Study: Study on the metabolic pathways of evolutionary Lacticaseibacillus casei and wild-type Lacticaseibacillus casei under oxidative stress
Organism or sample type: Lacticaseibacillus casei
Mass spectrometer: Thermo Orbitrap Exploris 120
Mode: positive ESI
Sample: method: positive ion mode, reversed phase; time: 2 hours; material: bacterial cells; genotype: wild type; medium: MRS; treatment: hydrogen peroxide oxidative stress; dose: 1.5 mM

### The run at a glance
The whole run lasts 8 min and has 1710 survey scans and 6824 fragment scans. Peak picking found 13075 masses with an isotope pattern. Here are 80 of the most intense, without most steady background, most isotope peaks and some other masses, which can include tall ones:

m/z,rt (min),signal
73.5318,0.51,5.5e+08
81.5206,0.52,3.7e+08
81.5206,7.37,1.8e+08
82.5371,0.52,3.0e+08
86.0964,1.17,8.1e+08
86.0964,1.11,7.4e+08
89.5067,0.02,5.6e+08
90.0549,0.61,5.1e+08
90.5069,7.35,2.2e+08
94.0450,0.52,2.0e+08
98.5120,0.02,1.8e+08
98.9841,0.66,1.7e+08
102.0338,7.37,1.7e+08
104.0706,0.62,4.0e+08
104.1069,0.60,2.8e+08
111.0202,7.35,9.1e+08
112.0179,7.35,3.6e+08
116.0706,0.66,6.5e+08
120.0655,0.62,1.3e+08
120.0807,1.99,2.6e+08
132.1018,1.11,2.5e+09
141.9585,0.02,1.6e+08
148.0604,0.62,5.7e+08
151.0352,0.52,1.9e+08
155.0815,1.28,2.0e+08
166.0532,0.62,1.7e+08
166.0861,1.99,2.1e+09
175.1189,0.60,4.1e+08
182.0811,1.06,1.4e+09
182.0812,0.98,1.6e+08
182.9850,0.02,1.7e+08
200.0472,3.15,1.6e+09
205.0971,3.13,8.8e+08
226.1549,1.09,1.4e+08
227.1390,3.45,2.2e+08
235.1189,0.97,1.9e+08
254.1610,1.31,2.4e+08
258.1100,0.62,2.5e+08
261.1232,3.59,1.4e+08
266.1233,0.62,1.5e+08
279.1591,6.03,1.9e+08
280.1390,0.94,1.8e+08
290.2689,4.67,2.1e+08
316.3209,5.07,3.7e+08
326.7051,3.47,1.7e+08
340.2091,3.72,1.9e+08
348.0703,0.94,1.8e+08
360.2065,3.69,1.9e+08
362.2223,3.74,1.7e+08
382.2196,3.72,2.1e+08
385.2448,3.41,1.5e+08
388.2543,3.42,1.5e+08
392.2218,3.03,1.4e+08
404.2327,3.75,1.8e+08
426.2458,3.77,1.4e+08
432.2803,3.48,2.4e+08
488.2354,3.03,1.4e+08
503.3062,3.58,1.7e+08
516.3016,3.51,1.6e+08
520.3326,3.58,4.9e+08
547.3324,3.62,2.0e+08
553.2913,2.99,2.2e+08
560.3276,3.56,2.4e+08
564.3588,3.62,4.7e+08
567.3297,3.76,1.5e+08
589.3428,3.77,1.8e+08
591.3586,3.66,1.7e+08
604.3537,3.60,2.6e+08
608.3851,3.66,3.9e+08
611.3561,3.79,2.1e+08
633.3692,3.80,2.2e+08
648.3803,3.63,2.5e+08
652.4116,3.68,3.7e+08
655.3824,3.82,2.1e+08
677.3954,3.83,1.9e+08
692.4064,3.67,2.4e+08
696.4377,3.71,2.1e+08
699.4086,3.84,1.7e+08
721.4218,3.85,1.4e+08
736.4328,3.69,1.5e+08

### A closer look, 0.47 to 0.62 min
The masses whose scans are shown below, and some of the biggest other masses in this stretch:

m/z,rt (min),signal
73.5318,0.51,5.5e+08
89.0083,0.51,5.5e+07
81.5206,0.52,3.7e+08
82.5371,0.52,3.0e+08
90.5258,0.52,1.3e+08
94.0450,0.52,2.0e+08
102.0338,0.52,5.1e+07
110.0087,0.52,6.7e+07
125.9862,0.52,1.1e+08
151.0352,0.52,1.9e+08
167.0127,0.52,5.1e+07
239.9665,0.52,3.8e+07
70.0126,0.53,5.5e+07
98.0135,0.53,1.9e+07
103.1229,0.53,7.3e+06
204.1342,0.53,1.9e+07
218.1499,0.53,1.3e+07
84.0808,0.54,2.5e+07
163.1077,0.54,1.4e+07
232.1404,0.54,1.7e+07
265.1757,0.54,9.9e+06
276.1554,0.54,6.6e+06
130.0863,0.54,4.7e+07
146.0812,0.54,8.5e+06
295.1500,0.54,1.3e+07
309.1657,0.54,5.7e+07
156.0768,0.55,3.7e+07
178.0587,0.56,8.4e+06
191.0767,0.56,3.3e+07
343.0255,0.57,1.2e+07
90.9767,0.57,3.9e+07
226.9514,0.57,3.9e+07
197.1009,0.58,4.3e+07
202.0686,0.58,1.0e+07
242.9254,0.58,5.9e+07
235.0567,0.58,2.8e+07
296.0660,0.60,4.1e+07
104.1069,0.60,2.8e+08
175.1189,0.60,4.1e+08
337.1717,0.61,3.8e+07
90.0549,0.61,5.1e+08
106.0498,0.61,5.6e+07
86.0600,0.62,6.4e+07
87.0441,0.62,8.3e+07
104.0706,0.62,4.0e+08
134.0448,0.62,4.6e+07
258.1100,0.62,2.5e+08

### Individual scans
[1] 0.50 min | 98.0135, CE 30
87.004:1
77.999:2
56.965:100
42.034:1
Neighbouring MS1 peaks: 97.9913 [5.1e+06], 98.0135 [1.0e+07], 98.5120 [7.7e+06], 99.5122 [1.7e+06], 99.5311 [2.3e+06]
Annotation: Likely inorganic or metal-containing ion. The spectrum may be mixed.

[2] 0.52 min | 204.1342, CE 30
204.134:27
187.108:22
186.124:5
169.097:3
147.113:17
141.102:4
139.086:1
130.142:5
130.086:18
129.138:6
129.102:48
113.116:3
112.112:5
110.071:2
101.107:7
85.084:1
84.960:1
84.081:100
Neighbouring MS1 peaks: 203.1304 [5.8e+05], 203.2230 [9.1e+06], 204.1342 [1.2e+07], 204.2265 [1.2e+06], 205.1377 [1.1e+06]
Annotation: Tentatively GK dipeptide, NCCCCC(NC(=O)CN)C(=O)O or a related isomer (C8H17N3O3, [M+H]+).
Assigned peaks:
- 204.134 precursor
- 187.108 C8H15N2O3+ (loss of NH3)
- 186.124 C8H16N3O2+ (loss of H2O)
- 147.113 C6H15N2O2+ (loss of C2H3NO)
- 141.102 C7H13N2O+ (loss of CH5NO2)
- 130.086 C6H12NO2+ (loss of C2H6N2O)
- 129.138 C7H17N2+ (loss of CHNO3)
- 129.102 C6H13N2O+ (loss of C2H5NO2)
- 112.112 C7H14N+ (loss of CH4N2O3)
- 101.107 C5H13N2+
- 84.081 C5H10N+

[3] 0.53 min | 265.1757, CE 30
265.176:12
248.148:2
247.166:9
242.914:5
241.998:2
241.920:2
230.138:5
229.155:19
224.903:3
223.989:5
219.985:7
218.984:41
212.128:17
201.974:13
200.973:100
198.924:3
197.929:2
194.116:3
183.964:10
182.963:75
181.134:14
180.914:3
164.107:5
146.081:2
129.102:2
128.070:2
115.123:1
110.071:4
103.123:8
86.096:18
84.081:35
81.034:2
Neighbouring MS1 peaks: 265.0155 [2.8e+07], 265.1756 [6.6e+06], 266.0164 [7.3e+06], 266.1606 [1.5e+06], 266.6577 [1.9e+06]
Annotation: C11H25N2O5+; most likely C11H24N2O5 as [M+H]+. No structure assigned. Much of the strong signal is not assigned to this ion. The spectrum may be mixed.

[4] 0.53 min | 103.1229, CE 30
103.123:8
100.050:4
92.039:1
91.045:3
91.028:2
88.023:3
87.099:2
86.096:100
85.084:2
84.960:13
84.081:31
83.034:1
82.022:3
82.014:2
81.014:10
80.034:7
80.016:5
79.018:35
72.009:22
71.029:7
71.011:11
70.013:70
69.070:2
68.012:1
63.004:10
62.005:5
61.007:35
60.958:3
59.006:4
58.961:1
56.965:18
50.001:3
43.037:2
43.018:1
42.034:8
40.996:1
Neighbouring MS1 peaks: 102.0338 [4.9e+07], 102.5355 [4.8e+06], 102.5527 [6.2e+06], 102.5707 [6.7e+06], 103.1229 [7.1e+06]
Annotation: C5H15N2+; most likely C5H14N2 as [M+H]+. No structure assigned. Much of the strong signal is not assigned to this ion. The spectrum may be mixed.

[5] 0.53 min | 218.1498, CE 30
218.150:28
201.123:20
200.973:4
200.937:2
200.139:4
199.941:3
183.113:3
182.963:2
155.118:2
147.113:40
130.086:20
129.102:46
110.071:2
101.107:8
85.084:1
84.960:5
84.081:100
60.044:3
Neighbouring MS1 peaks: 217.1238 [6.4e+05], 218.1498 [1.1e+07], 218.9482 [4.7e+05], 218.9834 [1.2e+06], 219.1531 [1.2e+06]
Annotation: Ion formula C9H20N3O3+; adduct and structure open.
Assigned peaks:
- 218.150 precursor
- 201.123 C9H17N2O3+ (loss of NH3)
- 147.113 C6H15N2O2+ (loss of C3H5NO)
- 130.086 C6H12NO2+ (loss of C3H8N2O)
- 129.102 C6H13N2O+ (loss of C3H7NO2)
- 101.107 C5H13N2+
- 84.081 C5H10N+

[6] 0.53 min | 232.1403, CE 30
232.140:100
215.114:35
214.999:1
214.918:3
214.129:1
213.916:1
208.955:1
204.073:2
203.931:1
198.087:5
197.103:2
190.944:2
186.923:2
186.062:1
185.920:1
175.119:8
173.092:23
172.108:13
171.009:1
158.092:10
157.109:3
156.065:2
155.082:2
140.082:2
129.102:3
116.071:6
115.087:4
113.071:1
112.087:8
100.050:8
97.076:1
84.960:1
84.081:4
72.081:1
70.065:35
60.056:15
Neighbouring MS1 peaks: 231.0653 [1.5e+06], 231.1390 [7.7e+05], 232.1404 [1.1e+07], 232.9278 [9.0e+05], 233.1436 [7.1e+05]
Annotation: Tentatively Gly-Arg, N=C(N)NCCCC(NC(=O)CN)C(=O)O or a related isomer (C8H17N5O3, [M+H]+).
Assigned peaks:
- 232.140 precursor
- 215.114 C8H15N4O3+ (loss of NH3)
- 197.103 C8H13N4O2+ (loss of H2O + NH3)
- 175.119 C6H15N4O2+ (loss of C2H3NO)
- 173.092 C7H13N2O3+ (loss of CH5N3)
- 172.108 C7H14N3O2+ (loss of CH4N2O)
- 158.092 C6H12N3O2+ (loss of C2H6N2O)
- 157.109 C6H13N4O+ (loss of C2H5NO2)
- 155.082 C7H11N2O2+ (loss of CH7N3O)
- 140.082 C6H10N3O+ (loss of C2H8N2O2)
- 129.102 C6H13N2O+
- 116.071 C5H10NO2+
- 115.087 C5H11N2O+
- 112.087 C5H10N3+
- 100.050 C3H6N3O+
- 97.076 C5H9N2+
- 84.081 C5H10N+
- 70.065 C4H8N+

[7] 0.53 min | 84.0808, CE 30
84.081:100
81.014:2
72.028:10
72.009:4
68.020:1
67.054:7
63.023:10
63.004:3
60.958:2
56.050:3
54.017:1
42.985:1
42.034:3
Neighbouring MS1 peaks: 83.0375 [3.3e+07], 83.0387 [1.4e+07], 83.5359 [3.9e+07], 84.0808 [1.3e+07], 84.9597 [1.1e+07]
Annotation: Appears at about the same time as scan 2, which has this ion among its fragments, so it may be a piece formed before the scan. From this scan alone: Ion formula C5H10N+; adduct and structure open. Possibly formed in the source. The spectrum may be mixed.

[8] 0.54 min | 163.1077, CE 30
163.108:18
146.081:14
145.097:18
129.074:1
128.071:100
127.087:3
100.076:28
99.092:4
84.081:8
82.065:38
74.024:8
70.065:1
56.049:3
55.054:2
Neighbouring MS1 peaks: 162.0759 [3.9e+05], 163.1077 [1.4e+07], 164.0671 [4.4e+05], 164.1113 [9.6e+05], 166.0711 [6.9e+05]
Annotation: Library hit: 5-hydroxylysine; C6H14N2O3; [M+H]+; C(N)C(O)CCC(N)C(=O)O.
Assigned peaks:
- 163.108 precursor
- 146.081 C6H12NO3+ (loss of NH3)
- 145.097 C6H13N2O2+ (loss of H2O)
- 128.071 C6H10NO2+ (loss of H2O + NH3)
- 127.087 C6H11N2O+ (loss of 2 H2O)
- 100.076 C5H10NO+ (loss of CH5NO2)
- 99.092 C5H11N2+ (loss of CH2O2 + H2O)
- 84.081 C5H10N+ (loss of CH5NO3)
- 82.065 C5H8N+
- 74.024 C2H4NO2+ (loss of C4H11NO)
- 56.049 C3H6N+
- 55.054 C4H7+

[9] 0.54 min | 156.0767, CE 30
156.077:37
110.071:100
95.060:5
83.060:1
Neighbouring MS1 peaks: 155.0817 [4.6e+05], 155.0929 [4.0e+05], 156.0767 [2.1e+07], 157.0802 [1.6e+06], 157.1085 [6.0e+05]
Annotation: Ion formula C6H10N3O2+; adduct and structure open. Possibly formed in the source.
Assigned peaks:
- 156.077 precursor
- 110.071 C5H8N3+ (loss of CH2O2)
- 95.060 C5H7N2+ (loss of CH3NO2)

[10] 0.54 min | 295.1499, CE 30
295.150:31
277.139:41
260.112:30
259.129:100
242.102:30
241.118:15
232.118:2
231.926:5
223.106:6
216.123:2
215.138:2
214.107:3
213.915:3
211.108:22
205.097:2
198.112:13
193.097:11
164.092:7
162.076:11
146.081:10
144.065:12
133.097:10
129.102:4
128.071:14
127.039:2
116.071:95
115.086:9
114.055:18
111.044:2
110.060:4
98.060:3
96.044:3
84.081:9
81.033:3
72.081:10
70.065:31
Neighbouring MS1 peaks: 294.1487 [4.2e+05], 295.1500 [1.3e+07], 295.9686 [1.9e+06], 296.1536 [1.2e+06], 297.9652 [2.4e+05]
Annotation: C11H23N2O7+; most likely C11H22N2O7 as [M+H]+. No structure assigned. Class: Carboxylic acids and derivatives.
Chance of each structure for C11H22N2O7 [M+H]+:
- 0.15 NCCCC(NCC(=O)C(O)C(O)C(O)CO)C(=O)O
- 0.12 NC(CCCNCC(=O)C(O)C(O)C(O)CO)C(=O)O (in silico)
- 0.04 NC(CCCNCC1(O)OCC(O)C(O)C1O)C(=O)O
- 0.69 something else
Assigned peaks:
- 295.150 precursor
- 277.139 C11H21N2O6+ (loss of H2O)
- 260.112 C11H18NO6+ (loss of H2O + NH3)
- 259.129 C11H19N2O5+ (loss of 2 H2O)
- 242.102 C11H16NO5+ (loss of 2 H2O + NH3)
- 241.118 C11H17N2O4+ (loss of 3 H2O)
- 211.108 C10H15N2O3+
- 198.112 C10H16NO3+
- 193.097 C10H13N2O2+
- 164.092 C6H14NO4+
- 162.076 C6H12NO4+
- 146.081 C6H12NO3+
- 144.065 C6H10NO3+
- 133.097 C5H13N2O2+
- 129.102 C6H13N2O+
- 128.071 C6H10NO2+
- 116.071 C5H10NO2+
- 115.086 C5H11N2O+
- 114.055 C5H8NO2+
- 110.060 C6H8NO+
- 84.081 C5H10N+
- 72.081 C4H10N+
- 70.065 C4H8N+

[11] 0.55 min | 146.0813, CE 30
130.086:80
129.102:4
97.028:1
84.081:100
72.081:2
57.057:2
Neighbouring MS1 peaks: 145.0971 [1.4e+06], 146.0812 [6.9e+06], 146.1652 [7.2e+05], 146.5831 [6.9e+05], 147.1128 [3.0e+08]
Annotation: Elutes with scan 8, and the two masses fit one molecule, C6H14N2O3, as [M+H]+ there and [M+H-NH3]+ here. That would make the ion C6H12NO3+.
Assigned peaks:
- 84.081 C5H10N+ (loss of CH2O3)

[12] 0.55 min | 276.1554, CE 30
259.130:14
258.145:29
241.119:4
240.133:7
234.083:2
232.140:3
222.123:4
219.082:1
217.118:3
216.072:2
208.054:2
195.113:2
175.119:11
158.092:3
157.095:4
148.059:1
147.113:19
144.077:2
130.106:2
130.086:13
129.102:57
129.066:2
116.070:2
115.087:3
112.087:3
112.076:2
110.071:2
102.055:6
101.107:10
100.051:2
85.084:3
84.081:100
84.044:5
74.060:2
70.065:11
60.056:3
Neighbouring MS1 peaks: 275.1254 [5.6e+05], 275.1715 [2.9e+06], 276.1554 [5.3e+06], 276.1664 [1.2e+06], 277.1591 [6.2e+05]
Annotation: Level 3: related to the [M+H]+ ion of Lysyl-serine, NCCCCC(N)C(=O)NC(CO)C(=O)O, with +C2H2O (+42.0106 Da). Likely C11H21N3O5, observed as [M+H]+. The scaffold is a hypothesis.
Assigned peaks:
- 258.145 C11H20N3O4+ (loss of H2O)
- 241.119 C11H17N2O4+ (loss of H2O + NH3)
- 217.118 C9H17N2O4+ (loss of C2H5NO)
- 147.113 C6H15N2O2+
- 130.086 C6H12NO2+
- 129.102 C6H13N2O+
- 101.107 C5H13N2+
- 84.081 C5H10N+

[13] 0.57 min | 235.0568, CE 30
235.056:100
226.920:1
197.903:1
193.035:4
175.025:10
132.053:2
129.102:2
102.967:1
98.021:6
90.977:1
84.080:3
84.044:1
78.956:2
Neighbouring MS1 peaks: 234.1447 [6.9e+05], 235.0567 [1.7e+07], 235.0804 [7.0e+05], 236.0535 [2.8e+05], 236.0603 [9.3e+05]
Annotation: Ion formula C6H13KN4NaO2+; adduct and structure open. Another ion of the same compound would help confirm this.
Assigned peaks:
- 235.056 precursor
- 193.035 C5H11KN2NaO2+ (loss of CH2N2)
- 175.025 C5H9KN2NaO+ (loss of CH4N2O)
- 129.102 C6H13N2O+
- 98.021 C2H5NNaO2+
- 84.080 C5H10N+
- 84.044 C4H6NO+

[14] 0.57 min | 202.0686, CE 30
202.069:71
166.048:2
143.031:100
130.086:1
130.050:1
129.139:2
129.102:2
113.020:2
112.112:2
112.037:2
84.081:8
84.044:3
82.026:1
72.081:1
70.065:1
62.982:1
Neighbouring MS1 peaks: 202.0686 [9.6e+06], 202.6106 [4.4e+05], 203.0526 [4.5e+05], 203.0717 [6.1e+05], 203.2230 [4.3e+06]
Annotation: C6H13NNaO5+; most likely C6H13NO5 as [M+Na]+. No structure assigned.
Assigned peaks:
- 202.069 precursor
- 143.031 C4H8NaO4+ (loss of C2H5NO)
- 84.081 C5H10N+

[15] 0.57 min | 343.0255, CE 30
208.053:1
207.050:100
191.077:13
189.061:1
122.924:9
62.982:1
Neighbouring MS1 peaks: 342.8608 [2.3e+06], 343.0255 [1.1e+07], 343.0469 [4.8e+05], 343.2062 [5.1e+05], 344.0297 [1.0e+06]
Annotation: Best formula C11H14BrF3N2O2 as [M+H]+; not identified further.
Assigned peaks:
- 207.050 C8H8F3NO2+•
- 122.924 C2HBrF+

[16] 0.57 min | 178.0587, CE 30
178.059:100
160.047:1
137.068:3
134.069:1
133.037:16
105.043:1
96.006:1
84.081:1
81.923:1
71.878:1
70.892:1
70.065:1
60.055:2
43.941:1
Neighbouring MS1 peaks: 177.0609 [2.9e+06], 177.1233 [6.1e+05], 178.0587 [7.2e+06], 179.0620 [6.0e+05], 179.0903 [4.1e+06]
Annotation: C6H9N3NaO2+; most likely C6H9N3O2 as [M+Na]+. No structure assigned.
Chance of each structure for C6H9N3O2 [M+Na]+:
- 0.26 histidine, NC(Cc1c[nH]cn1)C(=O)O
- 0.74 something else
Assigned peaks:
- 178.059 precursor
- 134.069 C5H9N3Na+ (loss of CO2)
- 133.037 C5H6N2NaO+ (loss of CH3NO)
- 105.043 C4H6N2Na+ (loss of C2H3NO2)
- 96.006 C2H3NNaO2+ (loss of C4H6N2)
- 70.065 C4H8N+

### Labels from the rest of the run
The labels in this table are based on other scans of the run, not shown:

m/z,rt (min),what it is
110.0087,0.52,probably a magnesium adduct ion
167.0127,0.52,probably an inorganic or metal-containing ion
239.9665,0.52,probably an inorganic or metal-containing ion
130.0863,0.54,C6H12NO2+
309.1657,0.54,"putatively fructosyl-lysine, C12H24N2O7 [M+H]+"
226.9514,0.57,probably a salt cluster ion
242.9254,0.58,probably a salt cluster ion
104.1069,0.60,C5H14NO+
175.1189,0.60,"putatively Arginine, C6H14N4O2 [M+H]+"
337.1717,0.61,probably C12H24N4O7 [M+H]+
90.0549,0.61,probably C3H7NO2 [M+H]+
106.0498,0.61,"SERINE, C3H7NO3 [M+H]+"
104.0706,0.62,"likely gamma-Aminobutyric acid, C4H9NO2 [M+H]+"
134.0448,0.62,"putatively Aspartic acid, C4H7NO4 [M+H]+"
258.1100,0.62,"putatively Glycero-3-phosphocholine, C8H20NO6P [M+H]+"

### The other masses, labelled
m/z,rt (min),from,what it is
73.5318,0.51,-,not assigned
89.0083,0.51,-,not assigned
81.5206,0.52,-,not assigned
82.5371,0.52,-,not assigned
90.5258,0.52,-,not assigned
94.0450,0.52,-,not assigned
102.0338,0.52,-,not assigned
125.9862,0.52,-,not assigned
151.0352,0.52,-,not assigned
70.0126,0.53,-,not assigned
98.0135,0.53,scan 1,probably an inorganic or metal-containing ion
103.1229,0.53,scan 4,probably C5H14N2 [M+H]+ (the spectrum may be mixed)
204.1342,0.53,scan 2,"tentatively GK dipeptide or an isomer, C8H17N3O3 [M+H]+"
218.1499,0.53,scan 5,C9H20N3O3+
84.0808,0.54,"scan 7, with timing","C5H10N+, probably an in-source fragment of the molecule that gives 204.1342 (tentatively GK dipeptide or an isomer)"
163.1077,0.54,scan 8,"putatively 5-hydroxylysine, C6H14N2O3 [M+H]+"
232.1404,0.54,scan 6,"tentatively Gly-Arg or an isomer, C8H17N5O3 [M+H]+"
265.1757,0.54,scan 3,probably C11H24N2O5 [M+H]+ (the spectrum may be mixed)
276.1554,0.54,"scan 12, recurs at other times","probably C11H21N3O5 [M+H]+ (perhaps background, or a peak's tail)"
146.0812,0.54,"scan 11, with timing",probably [M+H-NH3]+ of the molecule that gives 163.1077 (putatively 5-hydroxylysine)
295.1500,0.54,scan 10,probably C11H22N2O7 [M+H]+
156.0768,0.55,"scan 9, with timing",probably [M+H]+ of the molecule that gives 178.0587 (C6H9N3O2)
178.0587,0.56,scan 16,probably C6H9N3O2 [M+Na]+
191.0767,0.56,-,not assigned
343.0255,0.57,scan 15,probably C11H14BrF3N2O2 [M+H]+
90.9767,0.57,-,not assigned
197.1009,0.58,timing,probably [M+Na]+ of the molecule that gives 175.1189 (putatively Arginine)
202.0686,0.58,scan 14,probably C6H13NO5 [M+Na]+
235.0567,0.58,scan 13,probably C6H13KN4NaO2+
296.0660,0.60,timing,probably [M+K]+ of the molecule that gives 258.1100 (putatively Glycero-3-phosphocholine)
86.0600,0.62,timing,probably [M+H-H2O]+ of the molecule that gives 104.0706 (likely gamma-Aminobutyric acid)
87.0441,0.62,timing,probably [M+H-NH3]+ of the molecule that gives 104.0706 (likely gamma-Aminobutyric acid)

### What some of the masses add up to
- At 0.53 min, 2 masses probably come from one molecule, tentatively GK dipeptide or an isomer (C8H17N3O3): 204.1342 [M+H]+ and 84.0808 fragment.
- At 0.54 min, 2 masses probably come from one molecule, putatively 5-hydroxylysine (C6H14N2O3): 163.1077 [M+H]+ and 146.0812 [M+H-NH3]+.
- At 0.56 min, 2 masses probably come from one molecule, C6H9N3O2: 178.0587 [M+Na]+ and 156.0768 [M+H]+.
- At 0.60 min, 2 masses probably come from one molecule, putatively Arginine (C6H14N4O2): 175.1189 [M+H]+ and 197.1009 [M+Na]+.
- At 0.62 min, 3 masses probably come from one molecule, likely gamma-Aminobutyric acid (C4H9NO2): 104.0706 [M+H]+, 86.0600 [M+H-H2O]+ and 87.0441 [M+H-NH3]+.
- At 0.62 min, 2 masses probably come from one molecule, putatively Glycero-3-phosphocholine (C8H20NO6P): 258.1100 [M+H]+ and 296.0660 [M+K]+.